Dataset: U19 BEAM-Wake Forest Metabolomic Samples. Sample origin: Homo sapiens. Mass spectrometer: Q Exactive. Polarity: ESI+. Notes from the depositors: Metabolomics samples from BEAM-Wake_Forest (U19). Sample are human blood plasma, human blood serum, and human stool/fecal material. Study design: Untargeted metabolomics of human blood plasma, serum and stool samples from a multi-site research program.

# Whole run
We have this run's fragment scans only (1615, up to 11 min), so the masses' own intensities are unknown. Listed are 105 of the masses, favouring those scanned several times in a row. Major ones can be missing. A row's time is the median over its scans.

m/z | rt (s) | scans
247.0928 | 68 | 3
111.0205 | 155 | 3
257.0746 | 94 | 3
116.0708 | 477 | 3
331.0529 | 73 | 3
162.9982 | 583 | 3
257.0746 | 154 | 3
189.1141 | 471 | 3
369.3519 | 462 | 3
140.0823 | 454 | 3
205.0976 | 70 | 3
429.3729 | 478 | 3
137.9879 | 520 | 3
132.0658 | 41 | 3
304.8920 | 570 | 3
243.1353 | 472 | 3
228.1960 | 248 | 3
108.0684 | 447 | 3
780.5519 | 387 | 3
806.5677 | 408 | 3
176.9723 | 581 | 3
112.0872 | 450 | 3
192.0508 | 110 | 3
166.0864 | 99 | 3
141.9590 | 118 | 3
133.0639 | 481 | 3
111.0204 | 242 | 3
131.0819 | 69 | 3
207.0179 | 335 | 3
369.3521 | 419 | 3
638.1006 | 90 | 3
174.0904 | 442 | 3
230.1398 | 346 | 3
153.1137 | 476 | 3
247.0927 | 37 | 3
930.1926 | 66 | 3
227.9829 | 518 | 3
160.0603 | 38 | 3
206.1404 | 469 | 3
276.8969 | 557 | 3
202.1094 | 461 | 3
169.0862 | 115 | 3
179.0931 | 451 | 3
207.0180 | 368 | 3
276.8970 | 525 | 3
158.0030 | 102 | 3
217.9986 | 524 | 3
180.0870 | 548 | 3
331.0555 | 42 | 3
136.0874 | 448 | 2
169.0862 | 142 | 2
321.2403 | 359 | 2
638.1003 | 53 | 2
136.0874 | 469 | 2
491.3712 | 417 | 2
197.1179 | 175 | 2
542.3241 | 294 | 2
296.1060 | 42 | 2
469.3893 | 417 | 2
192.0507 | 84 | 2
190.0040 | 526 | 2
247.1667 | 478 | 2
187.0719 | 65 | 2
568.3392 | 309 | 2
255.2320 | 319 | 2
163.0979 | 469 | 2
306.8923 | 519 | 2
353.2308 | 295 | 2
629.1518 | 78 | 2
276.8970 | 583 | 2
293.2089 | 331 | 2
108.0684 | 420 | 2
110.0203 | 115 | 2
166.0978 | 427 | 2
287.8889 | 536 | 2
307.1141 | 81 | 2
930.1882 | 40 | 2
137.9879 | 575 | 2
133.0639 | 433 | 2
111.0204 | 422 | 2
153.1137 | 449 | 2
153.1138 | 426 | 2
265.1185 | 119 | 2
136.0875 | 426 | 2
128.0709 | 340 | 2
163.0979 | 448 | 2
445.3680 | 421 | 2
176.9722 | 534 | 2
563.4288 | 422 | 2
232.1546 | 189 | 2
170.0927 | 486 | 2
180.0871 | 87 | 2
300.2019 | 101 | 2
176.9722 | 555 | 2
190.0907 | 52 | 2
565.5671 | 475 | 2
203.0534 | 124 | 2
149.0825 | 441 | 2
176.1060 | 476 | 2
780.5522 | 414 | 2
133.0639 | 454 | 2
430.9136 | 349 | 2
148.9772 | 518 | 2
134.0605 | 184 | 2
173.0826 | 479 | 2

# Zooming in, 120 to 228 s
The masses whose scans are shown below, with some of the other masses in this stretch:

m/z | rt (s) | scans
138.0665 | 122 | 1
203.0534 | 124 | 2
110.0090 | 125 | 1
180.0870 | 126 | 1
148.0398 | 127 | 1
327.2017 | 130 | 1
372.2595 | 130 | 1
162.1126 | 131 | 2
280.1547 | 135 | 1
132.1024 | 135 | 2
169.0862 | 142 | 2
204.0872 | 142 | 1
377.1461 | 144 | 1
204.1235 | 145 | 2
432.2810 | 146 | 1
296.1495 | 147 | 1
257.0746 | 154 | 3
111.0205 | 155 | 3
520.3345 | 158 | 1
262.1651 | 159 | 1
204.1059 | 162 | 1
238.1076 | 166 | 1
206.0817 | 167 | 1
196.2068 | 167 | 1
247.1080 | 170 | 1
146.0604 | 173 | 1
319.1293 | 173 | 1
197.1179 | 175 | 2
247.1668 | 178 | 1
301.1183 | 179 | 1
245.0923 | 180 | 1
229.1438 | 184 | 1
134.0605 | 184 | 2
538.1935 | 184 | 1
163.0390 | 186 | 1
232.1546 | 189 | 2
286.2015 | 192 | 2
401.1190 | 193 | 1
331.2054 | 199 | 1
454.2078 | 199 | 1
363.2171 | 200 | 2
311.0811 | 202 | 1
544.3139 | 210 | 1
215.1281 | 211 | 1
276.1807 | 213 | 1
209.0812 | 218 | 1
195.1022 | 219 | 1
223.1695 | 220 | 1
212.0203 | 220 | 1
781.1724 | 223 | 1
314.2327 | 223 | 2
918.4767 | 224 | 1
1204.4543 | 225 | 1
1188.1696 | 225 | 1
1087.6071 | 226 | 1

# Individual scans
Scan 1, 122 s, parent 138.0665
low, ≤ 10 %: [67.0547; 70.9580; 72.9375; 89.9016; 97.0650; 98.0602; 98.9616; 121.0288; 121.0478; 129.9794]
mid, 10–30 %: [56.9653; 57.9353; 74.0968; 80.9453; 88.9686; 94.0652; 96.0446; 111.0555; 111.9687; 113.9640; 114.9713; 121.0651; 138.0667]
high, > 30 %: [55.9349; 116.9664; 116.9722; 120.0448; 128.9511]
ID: Losses from the precursor: HCN to 111.0555. Low-mass fragments fit 121.0651 C8H9O+, 111.0555 C5H7N2O+, 97.0650 C6H9O+, 96.0446 C5H6NO+, 94.0652 C6H8N+, 74.0968 C4H12N+, 67.0547 C5H7+.

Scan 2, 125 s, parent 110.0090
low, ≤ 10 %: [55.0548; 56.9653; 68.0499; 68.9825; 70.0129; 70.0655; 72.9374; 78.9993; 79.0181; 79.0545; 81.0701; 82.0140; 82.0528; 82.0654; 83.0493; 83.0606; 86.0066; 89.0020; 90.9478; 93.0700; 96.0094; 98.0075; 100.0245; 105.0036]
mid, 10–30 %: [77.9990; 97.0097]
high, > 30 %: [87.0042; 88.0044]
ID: Likely magnesium adduct ion: MgC3H4NO2+. This scan alone may not settle the call.

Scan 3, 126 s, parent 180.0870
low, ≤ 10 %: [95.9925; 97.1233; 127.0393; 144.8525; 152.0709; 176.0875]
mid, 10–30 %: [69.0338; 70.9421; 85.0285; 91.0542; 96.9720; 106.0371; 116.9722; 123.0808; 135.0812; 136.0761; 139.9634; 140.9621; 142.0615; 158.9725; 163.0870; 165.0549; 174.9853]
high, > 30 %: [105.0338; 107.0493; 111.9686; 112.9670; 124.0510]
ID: Tentative composition C6H14NO5+. This scan alone may not settle the call. Some main peaks are unassigned, so the spectrum may be mixed.

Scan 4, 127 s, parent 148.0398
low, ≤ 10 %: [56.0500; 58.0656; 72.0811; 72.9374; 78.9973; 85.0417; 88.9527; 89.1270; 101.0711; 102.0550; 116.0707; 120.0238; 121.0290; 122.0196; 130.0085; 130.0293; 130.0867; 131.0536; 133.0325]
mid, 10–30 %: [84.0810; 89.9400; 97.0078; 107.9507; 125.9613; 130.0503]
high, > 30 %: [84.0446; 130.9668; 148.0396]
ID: Tentative composition C8H6NO2+. This spectrum alone may not be enough to confirm it.

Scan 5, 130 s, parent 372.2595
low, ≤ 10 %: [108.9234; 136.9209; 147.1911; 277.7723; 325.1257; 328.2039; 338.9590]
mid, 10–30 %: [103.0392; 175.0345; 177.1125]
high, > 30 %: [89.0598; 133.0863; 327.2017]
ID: Likely formula C16H34O8 ([M+NH4]+, ion C16H38NO8+). Class: Organooxygen compounds.
Annotated peaks:
327.2017 C14H31O8+ (loss of C2H7N)
177.1125 C8H17O4+
133.0863 C6H13O3+
103.0392 C4H7O3+
89.0598 C4H9O2+
Ranked candidates for C16H34O8 [M+NH4]+:
CCOCCOCCOCCOCCOCCOCCOCCO, p=20%
not listed, p=80%

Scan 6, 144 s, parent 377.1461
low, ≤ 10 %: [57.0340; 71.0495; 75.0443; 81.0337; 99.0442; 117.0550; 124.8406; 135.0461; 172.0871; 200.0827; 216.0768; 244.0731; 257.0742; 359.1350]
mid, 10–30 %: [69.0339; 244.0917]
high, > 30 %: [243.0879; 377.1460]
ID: C17H20N4O6, seen as [M+H]+. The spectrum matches Riboflavin, Cc1cc2nc3c(O)nc(=O)nc-3n(CC(O)C(O)C(O)CO)c2cc1C (MSI level 2). (Organoheterocyclic compounds > Pteridines and derivatives).
Annotated peaks:
377.1460 C17H21N4O6+ (precursor)
359.1350 C17H19N4O5+ (loss of H2O)
243.0879 C12H11N4O2+ (loss of C5H10O4)
216.0768 C11H10N3O2+ (loss of C6H11NO4)
200.0827 C11H10N3O+ (loss of C6H11NO5)
172.0871 C10H10N3+
117.0550 C5H9O3+
99.0442 C5H7O2+
81.0337 C5H5O+
75.0443 C3H7O2+
71.0495 C4H7O+
69.0339 C4H5O+
57.0340 C3H5O+

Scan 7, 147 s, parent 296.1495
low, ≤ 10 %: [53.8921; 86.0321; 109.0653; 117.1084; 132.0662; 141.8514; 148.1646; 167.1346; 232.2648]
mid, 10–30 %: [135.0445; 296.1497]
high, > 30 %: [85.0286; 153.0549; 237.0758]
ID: Composition C15H22NO5+; not identified further.
Annotated peaks:
296.1497 C15H22NO5+ (precursor)
237.0758 C12H13O5+ (loss of C3H9N)
153.0549 C8H9O3+ (loss of C7H13NO2)
135.0445 C8H7O2+ (loss of C7H15NO3)
132.0662 C5H10NO3+ (loss of C10H12O2)
85.0286 C4H5O2+

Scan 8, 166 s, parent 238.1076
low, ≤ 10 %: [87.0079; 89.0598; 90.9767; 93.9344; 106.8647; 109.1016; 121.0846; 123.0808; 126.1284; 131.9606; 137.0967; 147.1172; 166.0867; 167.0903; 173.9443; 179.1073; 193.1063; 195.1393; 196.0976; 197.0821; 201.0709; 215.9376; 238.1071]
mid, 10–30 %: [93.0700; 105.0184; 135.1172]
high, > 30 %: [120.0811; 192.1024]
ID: Likely formula C12H15NO4 ([M+H]+, ion C12H16NO4+). Class: Carboxylic acids and derivatives.
Annotated peaks:
238.1071 C12H16NO4+ (precursor)
192.1024 C11H14NO2+ (loss of CH2O2)
166.0867 C9H12NO2+ (loss of C3H4O2)
135.1172 C10H15+ (loss of C2HNO4)
123.0808 C8H11O+ (loss of C4H5NO3)
120.0811 C8H10N+ (loss of C4H6O4)
105.0184 C3H5O4+ (loss of C9H11N)
93.0700 C7H9+ (loss of C5H7NO4)
Ranked candidates for C12H15NO4 [M+H]+:
N-lactoyl-phenylalanine, CC(O)C(=O)NC(Cc1ccccc1)C(=O)O, p=17%
not listed, p=83%

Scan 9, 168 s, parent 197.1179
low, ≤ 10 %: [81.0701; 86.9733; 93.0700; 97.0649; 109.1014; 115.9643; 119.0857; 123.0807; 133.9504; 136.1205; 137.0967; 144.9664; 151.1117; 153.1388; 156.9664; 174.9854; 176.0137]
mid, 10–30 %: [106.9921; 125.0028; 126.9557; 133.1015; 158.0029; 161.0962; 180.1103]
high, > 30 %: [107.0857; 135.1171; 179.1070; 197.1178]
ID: Level 3: C11H16O3 | [M+H]+ | Loliolide or isomer | CC1(C)CC(O)CC2(C)OC(=O)C=C12. Belongs to Organoheterocyclic compounds / Benzofurans.
Annotated peaks:
197.1178 C11H17O3+ (precursor)
179.1070 C11H15O2+ (loss of H2O)
161.0962 C11H13O+ (loss of 2 H2O)
151.1117 C10H15O+ (loss of CH2O2)
137.0967 C9H13O+ (loss of C2H4O2)
135.1171 C10H15+ (loss of CH2O3)
133.1015 C10H13+ (loss of CH2O2 + H2O)
123.0807 C8H11O+ (loss of C3H6O2)
119.0857 C9H11+ (loss of C2H6O3)
109.1014 C8H13+ (loss of C3H4O3)
107.0857 C8H11+ (loss of C3H6O3)
93.0700 C7H9+ (loss of C4H8O3)
81.0701 C6H9+ (loss of C5H8O3)

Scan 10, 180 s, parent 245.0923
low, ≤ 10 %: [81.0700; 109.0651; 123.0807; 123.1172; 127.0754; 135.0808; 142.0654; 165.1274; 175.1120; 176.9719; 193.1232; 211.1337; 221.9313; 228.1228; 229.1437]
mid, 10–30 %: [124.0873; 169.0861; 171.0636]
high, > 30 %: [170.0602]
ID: Likely formula C13H12N2O3 ([M+H]+, ion C13H13N2O3+). Class: Carboxylic acids and derivatives.
Annotated peaks:
170.0602 C11H8NO+ (loss of C2H5NO2)
109.0651 C7H9O+ (loss of C6H4N2O2)
Ranked candidates for C13H12N2O3 [M+H]+:
2-[3-(1H-indol-2-yl)prop-2-enoylamino]acetic acid, O=C(O)CNC(=O)C=Cc1cc2ccccc2[nH]1, p=21%
Indolyl-3-acryloylglycine, O=C(O)CNC(=O)C=Cc1c[nH]c2ccccc12, p=20%
not listed, p=59%

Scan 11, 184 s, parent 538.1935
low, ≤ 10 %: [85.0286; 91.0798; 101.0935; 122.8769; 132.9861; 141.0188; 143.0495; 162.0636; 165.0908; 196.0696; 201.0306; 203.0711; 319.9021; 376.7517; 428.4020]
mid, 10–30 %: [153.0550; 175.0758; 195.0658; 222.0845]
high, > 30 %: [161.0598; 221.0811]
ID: Tentative composition C25H32NO12+.
Annotated peaks:
221.0811 C12H13O4+
195.0658 C10H11O4+
175.0758 C11H11O2+
161.0598 C10H9O2+
153.0550 C8H9O3+
141.0188 C6H5O4+
85.0286 C4H5O2+

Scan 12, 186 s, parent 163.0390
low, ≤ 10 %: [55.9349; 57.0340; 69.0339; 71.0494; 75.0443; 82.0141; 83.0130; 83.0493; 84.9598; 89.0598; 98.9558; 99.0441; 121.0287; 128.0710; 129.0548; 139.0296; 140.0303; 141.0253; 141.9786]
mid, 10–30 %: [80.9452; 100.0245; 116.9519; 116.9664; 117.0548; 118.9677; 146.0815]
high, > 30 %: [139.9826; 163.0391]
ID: Tentative composition C9H7O3+. Some main peaks are unassigned, so the spectrum may be mixed.

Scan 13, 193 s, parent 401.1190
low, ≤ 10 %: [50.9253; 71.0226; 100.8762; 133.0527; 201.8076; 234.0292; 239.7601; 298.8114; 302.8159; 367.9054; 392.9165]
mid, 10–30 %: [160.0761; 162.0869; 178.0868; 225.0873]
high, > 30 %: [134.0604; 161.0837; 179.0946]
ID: Losses from the precursor: C6H8O6 to 225.0873. Tentative formulas, best first: C16H21N2O10+ 0.26.

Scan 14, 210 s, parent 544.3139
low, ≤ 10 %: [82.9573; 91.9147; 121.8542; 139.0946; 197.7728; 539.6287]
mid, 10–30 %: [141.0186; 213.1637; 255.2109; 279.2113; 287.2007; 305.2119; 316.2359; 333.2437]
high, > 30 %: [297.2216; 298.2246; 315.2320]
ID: Low-mass fragments fit 141.0186 C6H5O4+.

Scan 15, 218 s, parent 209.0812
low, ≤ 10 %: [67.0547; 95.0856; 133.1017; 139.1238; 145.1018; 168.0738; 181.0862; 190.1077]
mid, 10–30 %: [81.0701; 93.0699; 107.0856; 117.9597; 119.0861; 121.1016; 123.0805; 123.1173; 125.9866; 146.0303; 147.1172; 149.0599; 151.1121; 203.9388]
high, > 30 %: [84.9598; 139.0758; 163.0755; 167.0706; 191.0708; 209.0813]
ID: Composition C11H13O4+; not identified further.
Annotated peaks:
209.0813 C11H13O4+ (precursor)
191.0708 C11H11O3+ (loss of H2O)
181.0862 C10H13O3+ (loss of CO)
167.0706 C9H11O3+ (loss of C2H2O)
163.0755 C10H11O2+ (loss of CH2O2)
149.0599 C9H9O2+ (loss of C2H4O2)
139.0758 C8H11O2+ (loss of C3H2O2)
123.0805 C8H11O+ (loss of C3H2O3)
121.1016 C9H13+ (loss of C2O4)
119.0861 C9H11+ (loss of C2H2O4)
107.0856 C8H11+ (loss of C3H2O4)
95.0856 C7H11+ (loss of C4H2O4)
93.0699 C7H9+ (loss of C4H4O4)
81.0701 C6H9+ (loss of C5H4O4)
67.0547 C5H7+ (loss of C6H6O4)

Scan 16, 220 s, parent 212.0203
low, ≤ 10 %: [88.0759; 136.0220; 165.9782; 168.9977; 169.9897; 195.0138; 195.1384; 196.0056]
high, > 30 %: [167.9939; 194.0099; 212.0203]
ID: Likely 2-(1,3-benzothiazol-2-ylsulfanyl)ethanol, OCCSc1nc2ccccc2s1 (C9H9NOS2, [M+H]+). Class: Benzothiazoles.
Annotated peaks:
212.0203 C9H10NOS2+ (precursor)
194.0099 C9H8NS2+ (loss of H2O)
167.9939 C7H6NS2+ (loss of C2H4O)
165.9782 C7H4NS2+ (loss of C2H6O)
Ranked candidates for C9H9NOS2 [M+H]+:
2-(1,3-benzothiazol-2-ylsulfanyl)ethanol, OCCSc1nc2ccccc2s1, p=79%
not listed, p=21%

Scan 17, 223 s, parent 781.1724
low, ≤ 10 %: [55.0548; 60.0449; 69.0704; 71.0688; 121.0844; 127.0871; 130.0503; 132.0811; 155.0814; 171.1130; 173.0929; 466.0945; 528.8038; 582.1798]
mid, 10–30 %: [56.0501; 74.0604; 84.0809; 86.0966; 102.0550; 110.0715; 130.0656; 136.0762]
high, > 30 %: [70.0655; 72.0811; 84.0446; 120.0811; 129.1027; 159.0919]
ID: Low-mass fragments fit 159.0919 C10H11N2+, 155.0814 C7H11N2O2+, 136.0762 C8H10NO+, 132.0811 C9H10N+, 130.0656 C9H8N+, 130.0503 C5H8NO3+, 129.1027 C6H13N2O+, 127.0871 C6H11N2O+, 120.0811 C8H10N+, 110.0715 C5H8N3+, 102.0550 C4H8NO2+, 86.0966 C5H12N+, 84.0809 C5H10N+, 84.0446 C4H6NO+, 74.0604 C3H8NO+, 72.0811 C4H10N+, 70.0655 C4H8N+, 60.0449 C2H6NO+, 56.0501 C3H6N+, 55.0548 C4H7+. Commonly read as 159.0919 (tryptophan immonium), 136.0762 (tyrosine immonium), 130.0656 (indole methylene), though other structures fit.

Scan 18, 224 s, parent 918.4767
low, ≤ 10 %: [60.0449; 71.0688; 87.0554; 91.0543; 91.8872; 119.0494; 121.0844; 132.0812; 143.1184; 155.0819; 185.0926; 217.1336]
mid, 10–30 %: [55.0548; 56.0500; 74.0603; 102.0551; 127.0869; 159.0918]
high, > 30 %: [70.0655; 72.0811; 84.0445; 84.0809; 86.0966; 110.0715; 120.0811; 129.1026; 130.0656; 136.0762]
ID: Low-mass fragments fit 159.0918 C10H11N2+, 155.0819 C7H11N2O2+, 136.0762 C8H10NO+, 132.0812 C9H10N+, 130.0656 C9H8N+, 129.1026 C6H13N2O+, 127.0869 C6H11N2O+, 120.0811 C8H10N+, 110.0715 C5H8N3+, 102.0551 C4H8NO2+, 86.0966 C5H12N+, 84.0809 C5H10N+, 84.0445 C4H6NO+, 74.0603 C3H8NO+, 72.0811 C4H10N+, 70.0655 C4H8N+, 60.0449 C2H6NO+, 56.0500 C3H6N+, 55.0548 C4H7+. Commonly read as 159.0918 (tryptophan immonium), 136.0762 (tyrosine immonium), 130.0656 (indole methylene), though other structures fit.

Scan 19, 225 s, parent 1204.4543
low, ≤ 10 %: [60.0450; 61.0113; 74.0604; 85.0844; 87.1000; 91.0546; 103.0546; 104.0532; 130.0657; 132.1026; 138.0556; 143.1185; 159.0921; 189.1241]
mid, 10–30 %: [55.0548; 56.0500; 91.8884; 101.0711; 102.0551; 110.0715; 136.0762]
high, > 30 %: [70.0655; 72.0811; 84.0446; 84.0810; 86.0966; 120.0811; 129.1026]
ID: Low-mass fragments fit 159.0921 C10H11N2+, 143.1185 C7H15N2O+, 138.0556 C7H8NO2+, 136.0762 C8H10NO+, 132.1026 C6H14NO2+, 130.0657 C9H8N+, 129.1026 C6H13N2O+, 120.0811 C8H10N+, 110.0715 C5H8N3+, 103.0546 C8H7+, 102.0551 C4H8NO2+, 101.0711 C4H9N2O+, 86.0966 C5H12N+, 84.0810 C5H10N+, 84.0446 C4H6NO+, 74.0604 C3H8NO+, 72.0811 C4H10N+, 70.0655 C4H8N+, 56.0500 C3H6N+, 55.0548 C4H7+. Commonly read as 136.0762 (tyrosine immonium), 120.0811 (phenylalanine immonium), 110.0715 (histidine immonium), though other structures fit.

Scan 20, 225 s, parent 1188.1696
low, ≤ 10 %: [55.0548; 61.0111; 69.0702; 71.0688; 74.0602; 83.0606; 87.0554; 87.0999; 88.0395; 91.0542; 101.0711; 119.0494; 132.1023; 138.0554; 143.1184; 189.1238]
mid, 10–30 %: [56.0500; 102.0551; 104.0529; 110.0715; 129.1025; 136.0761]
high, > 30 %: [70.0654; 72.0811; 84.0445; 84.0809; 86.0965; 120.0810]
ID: Low-mass fragments fit 143.1184 C7H15N2O+, 138.0554 C7H8NO2+, 136.0761 C8H10NO+, 132.1023 C6H14NO2+, 129.1025 C6H13N2O+, 120.0810 C8H10N+, 110.0715 C5H8N3+, 102.0551 C4H8NO2+, 101.0711 C4H9N2O+, 91.0542 C7H7+, 86.0965 C5H12N+, 84.0809 C5H10N+, 84.0445 C4H6NO+, 74.0602 C3H8NO+, 72.0811 C4H10N+, 70.0654 C4H8N+, 56.0500 C3H6N+, 55.0548 C4H7+. Commonly read as 136.0761 (tyrosine immonium), 120.0810 (phenylalanine immonium), 110.0715 (histidine immonium), though other structures fit.

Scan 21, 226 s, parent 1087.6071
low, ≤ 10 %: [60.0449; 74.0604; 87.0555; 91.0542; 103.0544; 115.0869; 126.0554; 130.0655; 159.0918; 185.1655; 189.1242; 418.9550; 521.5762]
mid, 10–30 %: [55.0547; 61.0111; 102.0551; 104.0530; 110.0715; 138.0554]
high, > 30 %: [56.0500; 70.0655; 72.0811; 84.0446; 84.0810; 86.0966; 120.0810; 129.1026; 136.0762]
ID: Low-mass fragments fit 159.0918 C10H11N2+, 138.0554 C7H8NO2+, 136.0762 C8H10NO+, 130.0655 C9H8N+, 129.1026 C6H13N2O+, 126.0554 C6H8NO2+, 120.0810 C8H10N+, 115.0869 C5H11N2O+, 110.0715 C5H8N3+, 103.0544 C8H7+, 102.0551 C4H8NO2+, 91.0542 C7H7+, 87.0555 C3H7N2O+, 86.0966 C5H12N+, 84.0810 C5H10N+, 84.0446 C4H6NO+, 74.0604 C3H8NO+, 72.0811 C4H10N+, 70.0655 C4H8N+, 60.0449 C2H6NO+, 56.0500 C3H6N+, 55.0547 C4H7+. Commonly read as 136.0762 (tyrosine immonium), 120.0810 (phenylalanine immonium), 110.0715 (histidine immonium), though other structures fit.

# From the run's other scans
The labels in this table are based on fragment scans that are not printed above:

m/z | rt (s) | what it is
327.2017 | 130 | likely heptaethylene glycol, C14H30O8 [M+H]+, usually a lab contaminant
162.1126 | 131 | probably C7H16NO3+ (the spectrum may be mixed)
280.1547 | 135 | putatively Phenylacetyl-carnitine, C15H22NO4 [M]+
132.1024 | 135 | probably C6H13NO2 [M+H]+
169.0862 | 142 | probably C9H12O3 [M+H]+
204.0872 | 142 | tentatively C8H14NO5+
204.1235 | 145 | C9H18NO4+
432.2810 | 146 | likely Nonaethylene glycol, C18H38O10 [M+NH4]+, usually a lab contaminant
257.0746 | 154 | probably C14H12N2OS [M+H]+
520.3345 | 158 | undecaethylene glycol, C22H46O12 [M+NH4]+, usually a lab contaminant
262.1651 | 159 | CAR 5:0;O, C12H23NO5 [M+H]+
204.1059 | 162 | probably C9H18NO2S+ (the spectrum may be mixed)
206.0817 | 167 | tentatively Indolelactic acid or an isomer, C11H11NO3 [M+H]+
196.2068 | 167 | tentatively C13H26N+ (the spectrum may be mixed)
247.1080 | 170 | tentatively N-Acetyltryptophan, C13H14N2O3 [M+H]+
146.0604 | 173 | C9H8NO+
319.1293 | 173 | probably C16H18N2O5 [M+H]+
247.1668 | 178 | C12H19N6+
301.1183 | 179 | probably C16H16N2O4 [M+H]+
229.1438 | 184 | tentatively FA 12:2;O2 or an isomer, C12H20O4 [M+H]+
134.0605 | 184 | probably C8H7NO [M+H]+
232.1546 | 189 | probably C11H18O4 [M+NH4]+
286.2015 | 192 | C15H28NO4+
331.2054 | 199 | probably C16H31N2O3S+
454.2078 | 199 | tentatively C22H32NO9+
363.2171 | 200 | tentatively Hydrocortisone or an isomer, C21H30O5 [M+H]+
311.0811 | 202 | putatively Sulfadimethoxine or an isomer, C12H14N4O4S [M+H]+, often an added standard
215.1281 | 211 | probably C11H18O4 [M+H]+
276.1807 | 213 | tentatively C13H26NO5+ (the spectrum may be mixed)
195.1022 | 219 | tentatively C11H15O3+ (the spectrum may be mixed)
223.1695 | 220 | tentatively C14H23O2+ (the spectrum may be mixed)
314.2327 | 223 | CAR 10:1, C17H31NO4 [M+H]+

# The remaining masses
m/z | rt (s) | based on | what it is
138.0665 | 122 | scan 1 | unlabelled
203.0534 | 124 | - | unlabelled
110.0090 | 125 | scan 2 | probably a magnesium adduct ion
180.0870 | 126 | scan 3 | tentatively C6H14NO5+ (the spectrum may be mixed)
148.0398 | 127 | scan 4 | tentatively C8H6NO2+
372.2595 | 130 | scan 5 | probably C16H34O8 [M+NH4]+
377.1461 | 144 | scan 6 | putatively Riboflavin, C17H20N4O6 [M+H]+
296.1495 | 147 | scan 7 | C15H22NO5+
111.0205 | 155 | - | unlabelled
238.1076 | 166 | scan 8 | probably C12H15NO4 [M+H]+
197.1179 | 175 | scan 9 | tentatively Loliolide or an isomer, C11H16O3 [M+H]+
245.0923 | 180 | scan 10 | probably C13H12N2O3 [M+H]+
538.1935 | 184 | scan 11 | tentatively C25H32NO12+
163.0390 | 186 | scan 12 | tentatively C9H7O3+ (the spectrum may be mixed)
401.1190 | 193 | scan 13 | unlabelled
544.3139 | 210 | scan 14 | unlabelled
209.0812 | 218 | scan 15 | C11H13O4+
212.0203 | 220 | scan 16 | likely 2-(1,3-benzothiazol-2-ylsulfanyl)ethanol, C9H9NOS2 [M+H]+, usually a lab contaminant
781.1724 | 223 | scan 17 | unlabelled
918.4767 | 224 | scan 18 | unlabelled
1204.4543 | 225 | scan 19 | unlabelled
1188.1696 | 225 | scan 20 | unlabelled
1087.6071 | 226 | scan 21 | unlabelled